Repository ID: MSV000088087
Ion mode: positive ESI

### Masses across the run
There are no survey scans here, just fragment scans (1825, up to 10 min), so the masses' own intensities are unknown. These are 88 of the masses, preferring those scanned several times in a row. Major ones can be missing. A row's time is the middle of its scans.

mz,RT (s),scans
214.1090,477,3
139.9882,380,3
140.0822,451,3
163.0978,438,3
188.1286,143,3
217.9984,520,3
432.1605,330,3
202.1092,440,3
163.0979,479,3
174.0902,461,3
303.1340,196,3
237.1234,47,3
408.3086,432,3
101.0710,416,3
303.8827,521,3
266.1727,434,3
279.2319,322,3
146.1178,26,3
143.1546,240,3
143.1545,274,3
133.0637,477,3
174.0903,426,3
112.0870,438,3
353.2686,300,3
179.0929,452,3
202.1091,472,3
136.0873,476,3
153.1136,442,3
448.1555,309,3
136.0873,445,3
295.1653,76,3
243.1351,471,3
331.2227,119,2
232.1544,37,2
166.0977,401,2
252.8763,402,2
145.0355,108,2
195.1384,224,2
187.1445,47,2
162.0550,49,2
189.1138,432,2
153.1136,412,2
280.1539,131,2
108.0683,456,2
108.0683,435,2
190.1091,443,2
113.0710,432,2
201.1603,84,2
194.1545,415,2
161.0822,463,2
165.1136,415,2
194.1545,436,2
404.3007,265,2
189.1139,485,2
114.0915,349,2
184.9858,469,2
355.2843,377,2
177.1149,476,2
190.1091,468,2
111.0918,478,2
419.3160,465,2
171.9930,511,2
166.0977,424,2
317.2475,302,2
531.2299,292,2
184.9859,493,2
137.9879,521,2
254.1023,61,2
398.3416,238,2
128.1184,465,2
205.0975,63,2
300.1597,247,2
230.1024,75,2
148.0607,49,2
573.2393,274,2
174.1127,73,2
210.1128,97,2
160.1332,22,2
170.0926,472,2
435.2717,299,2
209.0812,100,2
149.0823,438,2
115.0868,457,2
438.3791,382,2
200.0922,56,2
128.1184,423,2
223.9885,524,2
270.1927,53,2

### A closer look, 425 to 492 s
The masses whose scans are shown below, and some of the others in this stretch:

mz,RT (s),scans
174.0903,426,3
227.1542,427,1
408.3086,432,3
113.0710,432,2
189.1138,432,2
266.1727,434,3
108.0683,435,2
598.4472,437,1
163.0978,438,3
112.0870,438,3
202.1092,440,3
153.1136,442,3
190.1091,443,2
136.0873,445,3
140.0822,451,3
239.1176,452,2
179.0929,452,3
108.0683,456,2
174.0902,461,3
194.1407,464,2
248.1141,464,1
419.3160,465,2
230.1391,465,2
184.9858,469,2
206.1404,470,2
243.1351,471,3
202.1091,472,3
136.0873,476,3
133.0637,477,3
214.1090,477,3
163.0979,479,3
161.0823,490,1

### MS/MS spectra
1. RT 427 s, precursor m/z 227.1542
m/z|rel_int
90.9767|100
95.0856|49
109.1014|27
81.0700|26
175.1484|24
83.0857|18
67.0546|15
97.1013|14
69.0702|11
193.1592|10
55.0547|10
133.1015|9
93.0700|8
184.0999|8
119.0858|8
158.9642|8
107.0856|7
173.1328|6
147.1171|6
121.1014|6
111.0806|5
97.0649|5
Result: Tentative composition C15H19N2+. This spectrum alone may not be enough to confirm it. Confidence 0.83.
Fragment ions: 55.0547 = C4H7+ (loss of C11H12N2); 67.0546 = C5H7+ (loss of C10H12N2); 69.0702 = C5H9+ (loss of C10H10N2); 81.0700 = C6H9+ (loss of C9H10N2); 83.0857 = C6H11+ (loss of C9H8N2); 93.0700 = C7H9+ (loss of C8H10N2); 95.0856 = C7H11+ (loss of C8H8N2); 97.1013 = C7H13+ (loss of C8H6N2); 107.0856 = C8H11+ (loss of C7H8N2); 109.1014 = C8H13+ (loss of C7H6N2); 119.0858 = C9H11+ (loss of C6H8N2); 121.1014 = C9H13+ (loss of C6H6N2); 133.1015 = C10H13+ (loss of C5H6N2); 147.1171 = C11H15+ (loss of C4H4N2); 173.1328 = C13H17+ (loss of C2H2N2)
Candidates for C15H18N2 [M+H]+, with the chance of each: 0.47 N-Isopropyl-N-phenyl-p-phenylenediamine, CC(C)Nc1ccc(Nc2ccccc2)cc1; 0.53 none of these

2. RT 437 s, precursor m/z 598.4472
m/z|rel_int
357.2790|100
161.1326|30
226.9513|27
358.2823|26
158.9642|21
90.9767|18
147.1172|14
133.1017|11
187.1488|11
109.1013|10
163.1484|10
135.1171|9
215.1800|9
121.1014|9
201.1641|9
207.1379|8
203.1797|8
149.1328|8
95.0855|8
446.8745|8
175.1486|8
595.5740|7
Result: Tentative composition C37H60NO5+. Confidence 0.69.
Fragment ions: 95.0855 = C7H11+; 109.1013 = C8H13+; 121.1014 = C9H13+; 133.1017 = C10H13+; 135.1171 = C10H15+; 147.1172 = C11H15+; 149.1328 = C11H17+; 161.1326 = C12H17+; 163.1484 = C12H19+; 175.1486 = C13H19+; 187.1488 = C14H19+; 201.1641 = C15H21+; 203.1797 = C15H23+; 207.1379 = C13H19O2+; 215.1800 = C16H23+; 357.2790 = C24H37O2+

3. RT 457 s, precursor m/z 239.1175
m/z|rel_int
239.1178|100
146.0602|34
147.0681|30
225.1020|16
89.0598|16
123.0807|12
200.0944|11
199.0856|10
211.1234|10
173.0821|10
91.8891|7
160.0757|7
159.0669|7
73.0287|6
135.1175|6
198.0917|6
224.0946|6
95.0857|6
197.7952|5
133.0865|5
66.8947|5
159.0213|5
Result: Likely formula C15H14N2O ([M+H]+, ion C15H15N2O+). A better scan would help confirm this. Confidence 0.75.
Fragment ions: 95.0857 = C7H11+ (loss of C8H4N2O); 123.0807 = C8H11O+ (loss of C7H4N2); 146.0602 = C9H8NO+ (loss of C6H7N); 147.0681 = C9H9NO+•; 160.0757 = C10H10NO+ (loss of C5H5N); 198.0917 = C13H12NO+ (loss of C2H3N); 200.0944 = C12H12N2O+•; 211.1234 = C14H15N2+ (loss of CO); 224.0946 = C14H12N2O+•; 225.1020 = C14H13N2O+ (loss of CH2); 239.1178 = C15H15N2O+ (precursor)

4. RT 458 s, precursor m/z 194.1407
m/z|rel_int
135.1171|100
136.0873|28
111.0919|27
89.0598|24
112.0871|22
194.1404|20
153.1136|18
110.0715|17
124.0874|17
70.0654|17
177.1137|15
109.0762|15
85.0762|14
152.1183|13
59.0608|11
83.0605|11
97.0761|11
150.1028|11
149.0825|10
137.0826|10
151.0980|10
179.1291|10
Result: Tentative composition C9H16N5+. This ion alone may not settle the call. Confidence 0.82.
Fragment ions: 59.0608 = C2H7N2+ (loss of C7H9N3); 70.0654 = C4H8N+ (loss of C5H8N4); 83.0605 = C4H7N2+ (loss of C5H9N3); 85.0762 = C4H9N2+ (loss of C5H7N3); 97.0761 = C5H9N2+ (loss of C4H7N3); 109.0762 = C6H9N2+ (loss of C3H7N3); 110.0715 = C5H8N3+ (loss of C4H8N2); 111.0919 = C6H11N2+ (loss of C3H5N3); 112.0871 = C5H10N3+ (loss of C4H6N2); 124.0874 = C6H10N3+ (loss of C3H6N2); 136.0873 = C7H10N3+ (loss of C2H6N2); 137.0826 = C6H9N4+ (loss of C3H7N); 149.0825 = C7H9N4+ (loss of C2H7N); 150.1028 = C8H12N3+ (loss of CH4N2); 151.0980 = C7H11N4+ (loss of C2H5N); 152.1183 = C8H14N3+ (loss of CH2N2); 153.1136 = C7H13N4+ (loss of C2H3N); 194.1404 = C9H16N5+ (precursor)

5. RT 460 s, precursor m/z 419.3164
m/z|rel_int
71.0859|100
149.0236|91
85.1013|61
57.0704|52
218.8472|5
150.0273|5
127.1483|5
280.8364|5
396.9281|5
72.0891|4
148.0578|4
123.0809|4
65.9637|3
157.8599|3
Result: Ranked ion formulas (unconfirmed): C26H43O4+ 0.86. Assuming C26H43O4+: fragments: 149.0236 C8H5O3+, 127.1483 C9H19+, 85.1013 C6H13+, 71.0859 C5H11+, 57.0704 C4H9+. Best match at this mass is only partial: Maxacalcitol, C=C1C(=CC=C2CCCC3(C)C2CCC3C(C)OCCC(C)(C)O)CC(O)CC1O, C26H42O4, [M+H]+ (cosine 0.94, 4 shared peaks).

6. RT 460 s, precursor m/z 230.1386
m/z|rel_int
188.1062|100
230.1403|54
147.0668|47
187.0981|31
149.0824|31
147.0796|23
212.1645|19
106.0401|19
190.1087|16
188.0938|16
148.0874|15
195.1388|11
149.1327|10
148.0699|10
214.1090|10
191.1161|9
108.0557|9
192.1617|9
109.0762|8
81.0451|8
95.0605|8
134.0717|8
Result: Low-mass fragments fit 149.0824 C7H9N4+, 148.0874 C8H10N3+, 147.0668 C7H7N4+, 134.0717 C7H8N3+, 109.0762 C6H9N2+, 108.0557 C5H6N3+, 106.0401 C5H4N3+, 95.0605 C5H7N2+, 81.0451 C4H5N2+. Formula: undetermined. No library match.

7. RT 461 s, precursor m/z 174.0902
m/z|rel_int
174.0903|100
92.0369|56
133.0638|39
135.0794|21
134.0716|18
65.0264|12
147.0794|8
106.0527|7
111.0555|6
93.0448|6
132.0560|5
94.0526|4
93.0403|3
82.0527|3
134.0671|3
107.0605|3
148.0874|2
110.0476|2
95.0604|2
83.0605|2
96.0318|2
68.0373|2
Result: Losses from the precursor: HCN to 147.0794. Low-mass fragments fit 134.0716 C7H8N3+, 132.0560 C7H6N3+. Formula: undetermined. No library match.

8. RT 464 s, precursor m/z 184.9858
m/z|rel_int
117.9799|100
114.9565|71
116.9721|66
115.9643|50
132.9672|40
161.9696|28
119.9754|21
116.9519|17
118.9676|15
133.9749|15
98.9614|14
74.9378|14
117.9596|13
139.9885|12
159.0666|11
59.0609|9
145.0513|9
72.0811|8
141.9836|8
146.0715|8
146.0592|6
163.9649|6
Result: Reads as inorganic or metal-containing ion. A better scan would help confirm this. Confidence 0.78.

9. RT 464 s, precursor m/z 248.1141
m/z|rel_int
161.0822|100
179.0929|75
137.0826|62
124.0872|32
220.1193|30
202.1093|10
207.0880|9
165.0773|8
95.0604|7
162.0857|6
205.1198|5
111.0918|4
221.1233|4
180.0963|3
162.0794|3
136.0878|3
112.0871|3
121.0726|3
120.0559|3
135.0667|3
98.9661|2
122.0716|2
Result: Tentative composition C11H14N5O2+. Confidence 0.61.
Fragment ions: 95.0604 = C5H7N2+ (loss of C6H7N3O2); 124.0872 = C6H10N3+ (loss of C5H4N2O2); 137.0826 = C6H9N4+ (loss of C5H5NO2); 161.0822 = C8H9N4+ (loss of C3H5NO2); 165.0773 = C7H9N4O+ (loss of C4H5NO); 179.0929 = C8H11N4O+ (loss of C3H3NO); 202.1093 = C10H12N5+ (loss of CH2O2); 207.0880 = C9H11N4O2+ (loss of C2H3N); 220.1193 = C10H14N5O+ (loss of CO)

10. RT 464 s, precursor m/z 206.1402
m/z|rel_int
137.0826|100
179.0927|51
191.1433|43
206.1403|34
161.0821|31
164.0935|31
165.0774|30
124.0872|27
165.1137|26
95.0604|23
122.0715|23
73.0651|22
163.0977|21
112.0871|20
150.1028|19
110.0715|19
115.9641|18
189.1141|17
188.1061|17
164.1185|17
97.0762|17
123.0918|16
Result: Tentative composition C10H16N5+. Confidence 0.68.
Fragment ions: 95.0604 = C5H7N2+ (loss of C5H9N3); 97.0762 = C5H9N2+ (loss of C5H7N3); 110.0715 = C5H8N3+ (loss of C5H8N2); 112.0871 = C5H10N3+ (loss of C5H6N2); 122.0715 = C6H8N3+ (loss of C4H8N2); 123.0918 = C7H11N2+ (loss of C3H5N3); 124.0872 = C6H10N3+ (loss of C4H6N2); 137.0826 = C6H9N4+ (loss of C4H7N); 150.1028 = C8H12N3+ (loss of C2H4N2); 161.0821 = C8H9N4+ (loss of C2H7N); 163.0977 = C8H11N4+ (loss of C2H5N); 164.0935 = C7H10N5+ (loss of C3H6); 164.1185 = C9H14N3+ (loss of CH2N2); 165.1137 = C8H13N4+ (loss of C2H3N); 188.1061 = C10H12N4+•; 189.1141 = C10H13N4+ (loss of NH3); 206.1403 = C10H16N5+ (precursor)

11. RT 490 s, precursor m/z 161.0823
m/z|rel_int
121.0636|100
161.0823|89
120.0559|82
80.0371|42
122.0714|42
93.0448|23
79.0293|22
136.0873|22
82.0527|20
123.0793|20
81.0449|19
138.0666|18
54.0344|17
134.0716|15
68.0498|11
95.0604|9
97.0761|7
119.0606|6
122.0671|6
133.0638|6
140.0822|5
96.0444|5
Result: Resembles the [M+H-H2O]+ spectrum of a known compound (CCc1noc(C2CN=CNC2)n1, m/z 163.0978); the precursor differs by -H2. Ion formula C8H9N4+. The formula is firmer than the structure.
Fragment ions: 54.0344 = C3H4N+ (loss of C5H5N3); 79.0293 = C4H3N2+ (loss of C4H6N2); 80.0371 = C4H4N2+•; 81.0449 = C4H5N2+ (loss of C4H4N2); 93.0448 = C5H5N2+ (loss of C3H4N2); 95.0604 = C5H7N2+ (loss of C3H2N2); 119.0606 = C7H7N2+ (loss of CH2N2); 120.0559 = C6H6N3+ (loss of C2H3N); 121.0636 = C6H7N3+•; 122.0714 = C6H8N3+ (loss of C2HN); 134.0716 = C7H8N3+ (loss of HCN); 161.0823 = C8H9N4+ (precursor)

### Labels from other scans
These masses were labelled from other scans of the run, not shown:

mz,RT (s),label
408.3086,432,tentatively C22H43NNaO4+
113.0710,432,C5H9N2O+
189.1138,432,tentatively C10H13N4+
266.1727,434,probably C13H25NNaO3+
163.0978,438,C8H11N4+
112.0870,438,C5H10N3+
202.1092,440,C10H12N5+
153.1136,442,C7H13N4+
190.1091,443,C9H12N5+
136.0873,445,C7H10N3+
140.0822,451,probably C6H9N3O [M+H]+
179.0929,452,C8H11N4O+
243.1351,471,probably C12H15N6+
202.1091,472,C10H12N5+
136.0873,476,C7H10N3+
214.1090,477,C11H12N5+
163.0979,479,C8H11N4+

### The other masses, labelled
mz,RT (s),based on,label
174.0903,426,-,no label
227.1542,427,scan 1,tentatively C15H19N2+
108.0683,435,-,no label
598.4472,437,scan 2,tentatively C37H60NO5+
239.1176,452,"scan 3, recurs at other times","probably C15H14N2O [M+H]+ (perhaps background, or a peak's tail)"
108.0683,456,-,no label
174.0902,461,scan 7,no label
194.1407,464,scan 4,tentatively C9H16N5+
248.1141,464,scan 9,tentatively C11H14N5O2+
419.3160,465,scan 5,no label
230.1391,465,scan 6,no label
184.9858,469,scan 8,probably an inorganic or metal-containing ion
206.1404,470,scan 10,tentatively C10H16N5+
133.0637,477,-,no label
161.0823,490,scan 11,C8H9N4+